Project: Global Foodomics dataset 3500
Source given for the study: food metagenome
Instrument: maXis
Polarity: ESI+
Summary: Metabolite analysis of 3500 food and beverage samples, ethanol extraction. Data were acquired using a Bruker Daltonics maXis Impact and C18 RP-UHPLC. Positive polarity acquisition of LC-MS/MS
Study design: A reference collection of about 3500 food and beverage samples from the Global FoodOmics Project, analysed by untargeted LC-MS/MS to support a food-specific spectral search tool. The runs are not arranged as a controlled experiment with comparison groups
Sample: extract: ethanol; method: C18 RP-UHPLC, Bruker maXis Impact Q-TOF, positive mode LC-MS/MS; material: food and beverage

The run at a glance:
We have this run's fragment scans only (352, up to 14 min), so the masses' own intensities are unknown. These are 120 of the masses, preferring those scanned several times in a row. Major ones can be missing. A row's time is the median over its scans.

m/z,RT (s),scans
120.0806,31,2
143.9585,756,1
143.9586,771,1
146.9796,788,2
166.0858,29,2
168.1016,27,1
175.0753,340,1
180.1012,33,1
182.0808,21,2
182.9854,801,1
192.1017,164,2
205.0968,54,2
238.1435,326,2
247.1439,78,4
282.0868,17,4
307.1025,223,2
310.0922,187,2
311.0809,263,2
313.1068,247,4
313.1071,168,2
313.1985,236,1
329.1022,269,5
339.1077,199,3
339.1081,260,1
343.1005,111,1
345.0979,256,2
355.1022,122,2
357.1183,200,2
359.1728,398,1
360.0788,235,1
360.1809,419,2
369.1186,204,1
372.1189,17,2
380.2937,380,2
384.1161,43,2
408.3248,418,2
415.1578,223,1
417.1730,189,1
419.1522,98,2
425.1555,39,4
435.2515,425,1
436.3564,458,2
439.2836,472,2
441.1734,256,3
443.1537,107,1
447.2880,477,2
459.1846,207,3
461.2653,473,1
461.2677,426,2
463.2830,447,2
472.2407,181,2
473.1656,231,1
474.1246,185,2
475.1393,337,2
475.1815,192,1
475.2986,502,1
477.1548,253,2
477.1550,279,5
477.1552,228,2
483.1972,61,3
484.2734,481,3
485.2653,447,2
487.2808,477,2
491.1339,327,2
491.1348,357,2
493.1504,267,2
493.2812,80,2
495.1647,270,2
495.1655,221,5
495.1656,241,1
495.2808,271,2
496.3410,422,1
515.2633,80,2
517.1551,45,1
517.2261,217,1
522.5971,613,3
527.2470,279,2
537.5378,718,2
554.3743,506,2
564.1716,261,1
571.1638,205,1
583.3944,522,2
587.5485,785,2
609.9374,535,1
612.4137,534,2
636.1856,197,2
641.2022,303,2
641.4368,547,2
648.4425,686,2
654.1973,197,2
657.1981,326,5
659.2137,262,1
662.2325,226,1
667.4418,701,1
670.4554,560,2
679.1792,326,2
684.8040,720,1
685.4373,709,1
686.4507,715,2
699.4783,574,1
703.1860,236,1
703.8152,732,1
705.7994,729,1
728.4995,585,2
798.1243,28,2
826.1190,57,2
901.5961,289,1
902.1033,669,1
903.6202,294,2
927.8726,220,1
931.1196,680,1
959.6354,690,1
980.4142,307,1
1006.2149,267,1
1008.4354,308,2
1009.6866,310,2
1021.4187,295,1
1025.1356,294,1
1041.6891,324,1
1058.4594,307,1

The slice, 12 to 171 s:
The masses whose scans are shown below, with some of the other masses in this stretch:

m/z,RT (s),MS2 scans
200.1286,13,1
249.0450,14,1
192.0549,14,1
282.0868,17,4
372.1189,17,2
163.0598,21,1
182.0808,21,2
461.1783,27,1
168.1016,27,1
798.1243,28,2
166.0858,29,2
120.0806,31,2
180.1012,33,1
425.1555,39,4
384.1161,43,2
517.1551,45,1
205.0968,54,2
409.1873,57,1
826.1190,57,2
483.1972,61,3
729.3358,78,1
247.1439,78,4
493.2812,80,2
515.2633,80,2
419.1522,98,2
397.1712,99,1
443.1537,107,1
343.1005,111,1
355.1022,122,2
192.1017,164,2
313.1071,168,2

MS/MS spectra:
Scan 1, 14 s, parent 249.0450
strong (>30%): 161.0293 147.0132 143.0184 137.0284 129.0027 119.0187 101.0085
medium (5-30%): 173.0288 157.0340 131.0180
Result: Unassigned.

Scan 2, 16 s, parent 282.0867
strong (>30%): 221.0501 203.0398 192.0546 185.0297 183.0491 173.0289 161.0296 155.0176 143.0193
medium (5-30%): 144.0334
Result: Unassigned.

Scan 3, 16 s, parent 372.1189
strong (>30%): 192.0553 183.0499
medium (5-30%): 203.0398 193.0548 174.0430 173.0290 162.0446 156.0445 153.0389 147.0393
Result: Mass differences fit C6H12O6 to 192.0553. Ranked ion formulas (unconfirmed): C16H20F2N3O3S+, score 0.27.

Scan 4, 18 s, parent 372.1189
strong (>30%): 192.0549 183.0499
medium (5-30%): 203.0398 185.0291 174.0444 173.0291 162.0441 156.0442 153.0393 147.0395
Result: Mass differences fit C6H12O6 to 192.0549. Ranked ion formulas (unconfirmed): C16H20F2N3O3S+, score 0.27.

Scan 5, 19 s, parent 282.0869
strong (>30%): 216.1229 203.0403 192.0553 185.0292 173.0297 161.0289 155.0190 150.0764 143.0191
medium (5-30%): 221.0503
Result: Not annotated.

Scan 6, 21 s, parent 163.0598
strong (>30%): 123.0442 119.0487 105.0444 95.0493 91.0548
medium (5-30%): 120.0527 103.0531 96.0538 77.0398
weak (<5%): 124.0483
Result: Tentative composition C6H11O5+. A better scan would help confirm this. Much of the strong signal is not assigned to this ion.

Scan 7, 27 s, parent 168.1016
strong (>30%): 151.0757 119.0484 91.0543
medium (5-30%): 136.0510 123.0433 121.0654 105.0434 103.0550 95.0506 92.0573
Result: Level 3: C9H13NO2 | [M+H]+ | 3-methoxytyramine or isomer | COc1cc(CCN)ccc1O. Class: Benzenoids / Phenols.
Peaks:
  91.0543 C7H7+ loss of C2H7NO2
  103.0550 C8H7+
  119.0484 C8H7O+
  136.0510 C8H8O2+•
  151.0757 C9H11O2+ loss of NH3

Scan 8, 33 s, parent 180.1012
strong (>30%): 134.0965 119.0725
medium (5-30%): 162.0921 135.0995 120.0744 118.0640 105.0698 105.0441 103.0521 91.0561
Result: Ion C10H14NO2+, likely [M+H]+ of C10H13NO2; structure open. (p = 0.99).
Peaks:
  105.0698 C8H9+ loss of C2H5NO2
  118.0640 C8H8N+ loss of C2H6O2
  119.0725 C8H9N+•
  134.0965 C9H12N+ loss of CH2O2
  162.0921 C10H12NO+ loss of H2O
Ranked candidates for C10H13NO2 [M+H]+:
  N-Methylphenylalanine, CNC(Cc1ccccc1)C(=O)O (46%)
  none of these (54%)

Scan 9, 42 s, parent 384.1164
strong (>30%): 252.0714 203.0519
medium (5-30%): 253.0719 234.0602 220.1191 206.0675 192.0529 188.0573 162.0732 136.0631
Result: Likely S-N6-succinyladenosine, O=C(O)CC(Nc1ncnc2c1ncn2C1OC(CO)C(O)C1O)C(=O)O (C14H17N5O8, [M+H]+). (p = 0.72).
Peaks:
  188.0573 C8H6N5O+ loss of C6H12O7
  192.0529 C9H8N2O3+•
  203.0519 C3H11N2O8+ loss of C11H7N3
  206.0675 C8H8N5O2+ loss of C6H10O6
Ranked candidates for C14H17N5O8 [M+H]+:
  S-N6-succinyladenosine, O=C(O)CC(Nc1ncnc2c1ncn2C1OC(CO)C(O)C1O)C(=O)O (72%)
  none of these (28%)

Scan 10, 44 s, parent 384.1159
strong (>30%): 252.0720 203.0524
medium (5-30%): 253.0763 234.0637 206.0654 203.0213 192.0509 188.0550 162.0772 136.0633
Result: Likely S-N6-succinyladenosine, O=C(O)CC(Nc1ncnc2c1ncn2C1OC(CO)C(O)C1O)C(=O)O (C14H17N5O8, [M+H]+). (p = 0.72).
Peaks:
  136.0633 C7H8N2O+•
  162.0772 C7H8N5+
  203.0524 C6H9N3O5+•
  252.0720 C9H10N5O4+ loss of C5H8O4
Ranked candidates for C14H17N5O8 [M+H]+:
  S-N6-succinyladenosine, O=C(O)CC(Nc1ncnc2c1ncn2C1OC(CO)C(O)C1O)C(=O)O (72%)
  none of these (28%)

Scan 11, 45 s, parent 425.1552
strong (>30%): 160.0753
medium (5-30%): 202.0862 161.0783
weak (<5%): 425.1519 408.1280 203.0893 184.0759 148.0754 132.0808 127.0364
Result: Ion C19H25N2O9+, likely [M+H]+ of C19H24N2O9; structure open. (p = 0.96).
Peaks:
  160.0753 C10H10NO+
  202.0862 C12H12NO2+
  425.1519 precursor

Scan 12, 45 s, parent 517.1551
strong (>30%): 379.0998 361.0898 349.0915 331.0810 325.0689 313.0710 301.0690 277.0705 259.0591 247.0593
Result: Ion C22H29O14+, likely [M+H]+ of C22H28O14; structure open. (p = 0.96).
Peaks:
  247.0593 C13H11O5+
  259.0591 C14H11O5+
  277.0705 C14H13O6+
  349.0915 C17H17O8+ loss of C5H12O6
  379.0998 C18H19O9+ loss of C4H10O5
Ranked candidates for C22H28O14 [M+H]+:
  CC(=CC(=O)O)c1c(O)c(C2OC(CO)C(O)C(O)C2O)c2c(c1O)C1OC(CO)C(O)C(O)C1O2 (18%)
  Cc1cc(=O)c2c(O)c(C3OC(CO)C(O)C(O)C3O)c(O)c(C3OC(CO)C(O)C(O)C3O)c2o1 (in silico) (12%)
  none of these (70%)

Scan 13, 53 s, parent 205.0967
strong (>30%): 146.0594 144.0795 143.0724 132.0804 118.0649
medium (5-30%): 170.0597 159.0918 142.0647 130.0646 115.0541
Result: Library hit: Tryptophan; C11H12N2O2; [M+H]+; NC(Cc1c[nH]c2ccccc12)C(=O)O. A positional isomer or stereoisomer could give the same spectrum. Compound class: Organoheterocyclic compounds / Indoles and derivatives.
Peaks:
  115.0541 C9H7+ loss of C2H6N2O2
  118.0649 C8H8N+ loss of C3H5NO2
  130.0646 C9H8N+ indolylmethyl (quinolinium)
  132.0804 C9H10N+ loss of C2H3NO2
  142.0647 C10H8N+ loss of CH5NO2
  143.0724 C10H9N+•
  144.0795 C10H10N+ loss of CH3NO2
  146.0594 C9H8NO+ loss of C2H5NO
  159.0918 C10H11N2+ tryptophan immonium
  170.0597 C11H8NO+ loss of H2O + NH3

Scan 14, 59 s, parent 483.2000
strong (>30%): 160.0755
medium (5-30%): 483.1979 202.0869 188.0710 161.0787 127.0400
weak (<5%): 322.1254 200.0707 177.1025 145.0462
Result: Ion C22H31N2O10+, likely [M+H]+ of C22H30N2O10; structure open. (p = 0.92).
Peaks:
  127.0400 C6H7O3+
  160.0755 C10H10NO+
  188.0710 C11H10NO2+
  202.0869 C12H12NO2+
  483.1979 precursor
Ranked candidates for C22H30N2O10 [M+H]+:
  CC(O)(CC(=O)O)CC(=O)OCC1OC(Oc2ccc3[nH]cc(CCN)c3c2)C(O)C(O)C1O (in silico) (20%)
  none of these (80%)

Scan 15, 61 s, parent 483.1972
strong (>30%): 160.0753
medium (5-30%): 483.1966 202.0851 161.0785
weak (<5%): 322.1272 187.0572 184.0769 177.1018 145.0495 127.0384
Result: Composition C22H31N2O10+; not identified further. (p = 0.96).
Peaks:
  127.0384 C6H7O3+
  160.0753 C10H10NO+
  177.1018 C10H13N2O+
  202.0851 C12H12NO2+
  483.1966 precursor

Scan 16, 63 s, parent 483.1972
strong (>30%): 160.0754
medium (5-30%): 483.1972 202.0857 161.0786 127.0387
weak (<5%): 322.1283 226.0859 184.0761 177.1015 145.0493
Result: Composition C22H31N2O10+; not identified further. (p = 0.96).
Peaks:
  127.0387 C6H7O3+
  160.0754 C10H10NO+
  177.1015 C10H13N2O+
  202.0857 C12H12NO2+
  483.1972 precursor

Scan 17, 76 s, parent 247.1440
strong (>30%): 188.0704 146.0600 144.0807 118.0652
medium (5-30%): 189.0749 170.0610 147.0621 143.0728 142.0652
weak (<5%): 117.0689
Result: Composition C14H19N2O2+; not identified further. (p = 1.00). Class: Carboxylic acids and derivatives.
Peaks:
  118.0652 C8H8N+ loss of C6H11NO2
  142.0652 C10H8N+ loss of C4H11NO2
  143.0728 C10H9N+•
  144.0807 C10H10N+ loss of C4H9NO2
  146.0600 C9H8NO+ loss of C5H11NO
  170.0610 C11H8NO+
  188.0704 C11H10NO2+ loss of C3H9N

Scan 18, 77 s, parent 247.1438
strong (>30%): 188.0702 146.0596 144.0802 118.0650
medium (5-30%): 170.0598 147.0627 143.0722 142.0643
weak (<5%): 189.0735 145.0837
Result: Composition C14H19N2O2+; not identified further. (p = 1.00). Class: Carboxylic acids and derivatives.
Peaks:
  118.0650 C8H8N+ loss of C6H11NO2
  142.0643 C10H8N+ loss of C4H11NO2
  143.0722 C10H9N+•
  144.0802 C10H10N+ loss of C4H9NO2
  146.0596 C9H8NO+ loss of C5H11NO
  170.0598 C11H8NO+
  188.0702 C11H10NO2+ loss of C3H9N

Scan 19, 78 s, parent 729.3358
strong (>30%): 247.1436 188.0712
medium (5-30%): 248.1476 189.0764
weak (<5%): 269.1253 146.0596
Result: Ranked ion formulas (unconfirmed): C41H49N2O10+, score 0.13.

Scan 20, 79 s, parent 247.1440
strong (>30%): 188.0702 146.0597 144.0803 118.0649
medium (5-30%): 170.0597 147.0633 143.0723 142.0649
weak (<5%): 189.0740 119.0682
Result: Composition C14H19N2O2+; not identified further. (p = 1.00). Class: Carboxylic acids and derivatives.
Peaks:
  118.0649 C8H8N+ loss of C6H11NO2
  142.0649 C10H8N+ loss of C4H11NO2
  143.0723 C10H9N+•
  144.0803 C10H10N+ loss of C4H9NO2
  146.0597 C9H8NO+ loss of C5H11NO
  170.0597 C11H8NO+
  188.0702 C11H10NO2+ loss of C3H9N

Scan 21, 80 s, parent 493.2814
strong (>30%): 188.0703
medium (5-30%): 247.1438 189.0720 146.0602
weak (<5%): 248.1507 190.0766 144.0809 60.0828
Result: Composition C28H37N4O4+; not identified further. (p = 0.99).
Peaks:
  146.0602 C9H8NO+
  188.0703 C11H10NO2+
  247.1438 C14H19N2O2+

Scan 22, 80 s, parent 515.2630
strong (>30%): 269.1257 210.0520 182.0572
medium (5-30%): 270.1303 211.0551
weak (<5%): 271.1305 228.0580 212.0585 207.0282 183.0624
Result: Tentative composition C28H36N4NaO4+. (p = 0.53)

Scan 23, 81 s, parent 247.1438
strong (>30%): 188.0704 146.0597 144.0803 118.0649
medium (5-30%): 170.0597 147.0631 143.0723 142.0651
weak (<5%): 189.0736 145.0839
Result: Composition C14H19N2O2+; not identified further. (p = 1.00). Class: Carboxylic acids and derivatives.
Peaks:
  118.0649 C8H8N+ loss of C6H11NO2
  142.0651 C10H8N+ loss of C4H11NO2
  143.0723 C10H9N+•
  144.0803 C10H10N+ loss of C4H9NO2
  146.0597 C9H8NO+ loss of C5H11NO
  170.0597 C11H8NO+
  188.0704 C11H10NO2+ loss of C3H9N

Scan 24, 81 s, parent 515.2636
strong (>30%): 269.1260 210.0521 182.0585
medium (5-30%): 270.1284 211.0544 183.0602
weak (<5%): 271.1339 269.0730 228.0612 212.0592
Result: Tentative composition C28H36N4NaO4+. (p = 0.53)

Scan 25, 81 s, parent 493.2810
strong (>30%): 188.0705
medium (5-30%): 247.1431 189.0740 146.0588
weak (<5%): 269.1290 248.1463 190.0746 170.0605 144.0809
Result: Composition C28H37N4O4+; not identified further. (p = 0.99).
Peaks:
  188.0705 C11H10NO2+
  247.1431 C14H19N2O2+

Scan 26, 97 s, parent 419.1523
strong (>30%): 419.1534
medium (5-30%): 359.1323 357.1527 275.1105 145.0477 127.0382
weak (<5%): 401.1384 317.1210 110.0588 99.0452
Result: Ion C16H28NaO11+, likely [M+Na]+ of C16H28O11; structure open. (p = 0.93).
Peaks:
  127.0382 C6H7O3+
  145.0477 C4H10NaO4+
  357.1527 C15H26NaO8+ loss of CH2O3
  401.1384 C16H26NaO10+ loss of H2O
  419.1534 precursor
Ranked candidates for C16H28O11 [M+Na]+:
  CC(O)C(C)OC1OC(COC(=O)CC(C)(O)CC(=O)O)C(O)C(O)C1O (in silico) (10%)
  none of these (90%)

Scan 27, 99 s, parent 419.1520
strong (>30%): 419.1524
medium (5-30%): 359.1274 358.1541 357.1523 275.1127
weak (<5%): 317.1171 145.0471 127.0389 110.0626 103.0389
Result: Ion C16H28NaO11+, likely [M+Na]+ of C16H28O11; structure open. (p = 0.94).
Peaks:
  103.0389 C4H7O3+
  127.0389 C6H7O3+
  145.0471 C4H10NaO4+
  275.1127 C12H19O7+ loss of C4H9NaO4
  357.1523 C15H26NaO8+ loss of CH2O3
  419.1524 precursor
Ranked candidates for C16H28O11 [M+Na]+:
  CC(O)C(C)OC1OC(COC(=O)CC(C)(O)CC(=O)O)C(O)C(O)C1O (in silico) (10%)
  none of these (90%)

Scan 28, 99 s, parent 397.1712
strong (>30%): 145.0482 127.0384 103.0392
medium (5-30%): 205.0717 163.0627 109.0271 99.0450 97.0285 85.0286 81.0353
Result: Comes out with scan 26, and together they fit one molecule, C16H28O11, as [M+Na]+ there and [M+H]+ here. That would make the ion C16H29O11+.
Peaks:
  85.0286 C4H5O2+
  97.0285 C5H5O2+
  99.0450 C5H7O2+
  103.0392 C4H7O3+
  109.0271 C6H5O2+
  127.0384 C6H7O3+
  145.0482 C6H9O4+
  205.0717 C8H13O6+ loss of C8H16O5

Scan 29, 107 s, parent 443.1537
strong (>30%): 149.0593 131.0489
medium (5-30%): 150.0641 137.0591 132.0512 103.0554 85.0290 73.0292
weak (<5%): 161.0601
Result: Composition C20H27O11+; not identified further. (p = 0.99).
Peaks:
  73.0292 C3H5O2+
  85.0290 C4H5O2+
  131.0489 C9H7O+
  137.0591 C8H9O2+
  149.0593 C9H9O2+
Ranked candidates:
  OCC=Cc1ccc(OC2OC(COC3OCC(O)C(O)C3O)C(O)C(O)C2O)c(O)c1 as [M+H-H2O]+ (in silico) (5%)
  1-O-E-Cinnamoyl-(6-arabinosylglucose), O=C(C=Cc1ccccc1)OC1OC(COC2OC(CO)C(O)C2O)C(O)C(O)C1O as [M+H]+ (5%)
  none of these (90%)

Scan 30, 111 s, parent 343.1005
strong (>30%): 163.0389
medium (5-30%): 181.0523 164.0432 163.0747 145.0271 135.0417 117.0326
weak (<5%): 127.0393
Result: Tentatively Caffeic acid hexoside, O=C(C=Cc1ccc(O)c(O)c1)OC1OC(CO)C(O)C(O)C1O or a related isomer (C15H18O9, [M+H]+). (p = 0.60). Class: Cinnamic acids and derivatives.
Peaks:
  117.0326 C8H5O+
  145.0271 C9H5O2+ loss of C6H14O7
  163.0389 C9H7O3+ loss of C6H12O6
  163.0747 C10H11O2+ loss of C5H8O7

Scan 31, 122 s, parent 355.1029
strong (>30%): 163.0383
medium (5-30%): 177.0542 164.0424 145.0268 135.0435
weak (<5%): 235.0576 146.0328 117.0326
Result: C16H18O9, seen as [M+H]+. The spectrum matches Chlorogenic Acid, O=C(C=Cc1ccc(O)c(O)c1)OC1CC(O)(C(=O)O)CC(O)C1O (MSI level 2). Could also be Cryptochlorogenic acid (O=C(C=Cc1ccc(O)c(O)c1)OC1C(O)CC(O)(C(=O)O)CC1O). Belongs to Organic oxygen compounds / Organooxygen compounds.
Peaks:
  117.0326 C8H5O+
  135.0435 C8H7O2+
  163.0383 C9H7O3+ loss of C7H12O6

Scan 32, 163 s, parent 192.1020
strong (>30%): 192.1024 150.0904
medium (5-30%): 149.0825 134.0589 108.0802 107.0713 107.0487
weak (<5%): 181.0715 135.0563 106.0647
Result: Composition C11H14NO2+; not identified further. (p = 1.00). Class: Pyridines and derivatives.
Peaks:
  106.0647 C7H8N+ loss of C4H6O2
  107.0487 C7H7O+ loss of C4H7NO
  108.0802 C7H10N+ loss of C4H4O2
  134.0589 C8H8NO+ loss of C3H6O
  149.0825 C9H11NO+•
  150.0904 C9H12NO+ loss of C2H2O
  192.1024 precursor

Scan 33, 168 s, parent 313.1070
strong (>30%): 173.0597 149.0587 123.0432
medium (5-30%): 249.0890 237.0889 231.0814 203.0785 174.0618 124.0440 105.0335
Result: Ion C18H17O5+, likely [M+H]+ of C18H16O5; structure open. (p = 0.90).
Peaks:
  105.0335 C7H5O+
  123.0432 C7H7O2+ loss of C11H10O3
  149.0587 C9H9O2+ loss of C9H8O3
  173.0597 C11H9O2+ loss of C7H8O3
  231.0814 C17H11O+
  237.0889 C16H13O2+ loss of C2H4O3
  249.0890 C17H13O2+ loss of CH2O2 + H2O

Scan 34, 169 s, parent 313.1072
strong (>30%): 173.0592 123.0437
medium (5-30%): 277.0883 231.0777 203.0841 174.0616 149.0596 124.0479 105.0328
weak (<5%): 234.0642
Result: Ion C18H17O5+, likely [M+H]+ of C18H16O5; structure open. (p = 0.91).
Peaks:
  105.0328 C7H5O+
  123.0437 C7H7O2+ loss of C11H10O3
  149.0596 C9H9O2+ loss of C9H8O3
  173.0592 C11H9O2+ loss of C7H8O3
  203.0841 C16H11+ loss of C2H6O5

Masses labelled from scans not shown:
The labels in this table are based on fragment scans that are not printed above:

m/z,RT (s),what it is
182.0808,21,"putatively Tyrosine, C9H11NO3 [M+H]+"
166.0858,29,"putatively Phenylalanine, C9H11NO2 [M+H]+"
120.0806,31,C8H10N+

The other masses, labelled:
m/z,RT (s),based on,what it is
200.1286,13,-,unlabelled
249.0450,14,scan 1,unlabelled
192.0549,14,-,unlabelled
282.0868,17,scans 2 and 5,unlabelled
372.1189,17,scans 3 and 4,unlabelled
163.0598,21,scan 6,tentatively C6H11O5+ (the spectrum may be mixed)
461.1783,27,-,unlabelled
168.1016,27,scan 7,"tentatively 3-methoxytyramine or an isomer, C9H13NO2 [M+H]+"
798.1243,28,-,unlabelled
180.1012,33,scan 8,probably C10H13NO2 [M+H]+
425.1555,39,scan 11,probably C19H24N2O9 [M+H]+
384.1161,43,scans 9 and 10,"likely S-N6-succinyladenosine, C14H17N5O8 [M+H]+"
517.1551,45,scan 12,probably C22H28O14 [M+H]+
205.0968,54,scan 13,"putatively Tryptophan, C11H12N2O2 [M+H]+"
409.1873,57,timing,probably [2M+H]+ of the molecule that gives 205.0968 (putatively Tryptophan)
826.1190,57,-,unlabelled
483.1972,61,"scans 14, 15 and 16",probably C22H30N2O10 [M+H]+
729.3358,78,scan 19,unlabelled
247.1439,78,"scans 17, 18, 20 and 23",C14H19N2O2+
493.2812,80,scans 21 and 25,C28H37N4O4+
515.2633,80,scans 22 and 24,tentatively C28H36N4NaO4+
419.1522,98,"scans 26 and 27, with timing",probably [M+Na]+ of the molecule that gives 397.1712 (C16H28O11)
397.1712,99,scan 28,probably C16H28O11 [M+H]+
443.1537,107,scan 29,C20H27O11+
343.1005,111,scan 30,"tentatively Caffeic acid hexoside or an isomer, C15H18O9 [M+H]+"
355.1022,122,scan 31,"putatively Chlorogenic Acid or an isomer, C16H18O9 [M+H]+"
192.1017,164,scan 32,C11H14NO2+
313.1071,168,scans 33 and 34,probably C18H16O5 [M+H]+

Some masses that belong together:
- At 54 s, 2 masses probably come from one molecule, putatively Tryptophan (C11H12N2O2): 205.0968 [M+H]+ and 409.1873 [2M+H]+.
- At 99 s, 2 masses probably come from one molecule, C16H28O11: 397.1712 [M+H]+ and 419.1522 [M+Na]+.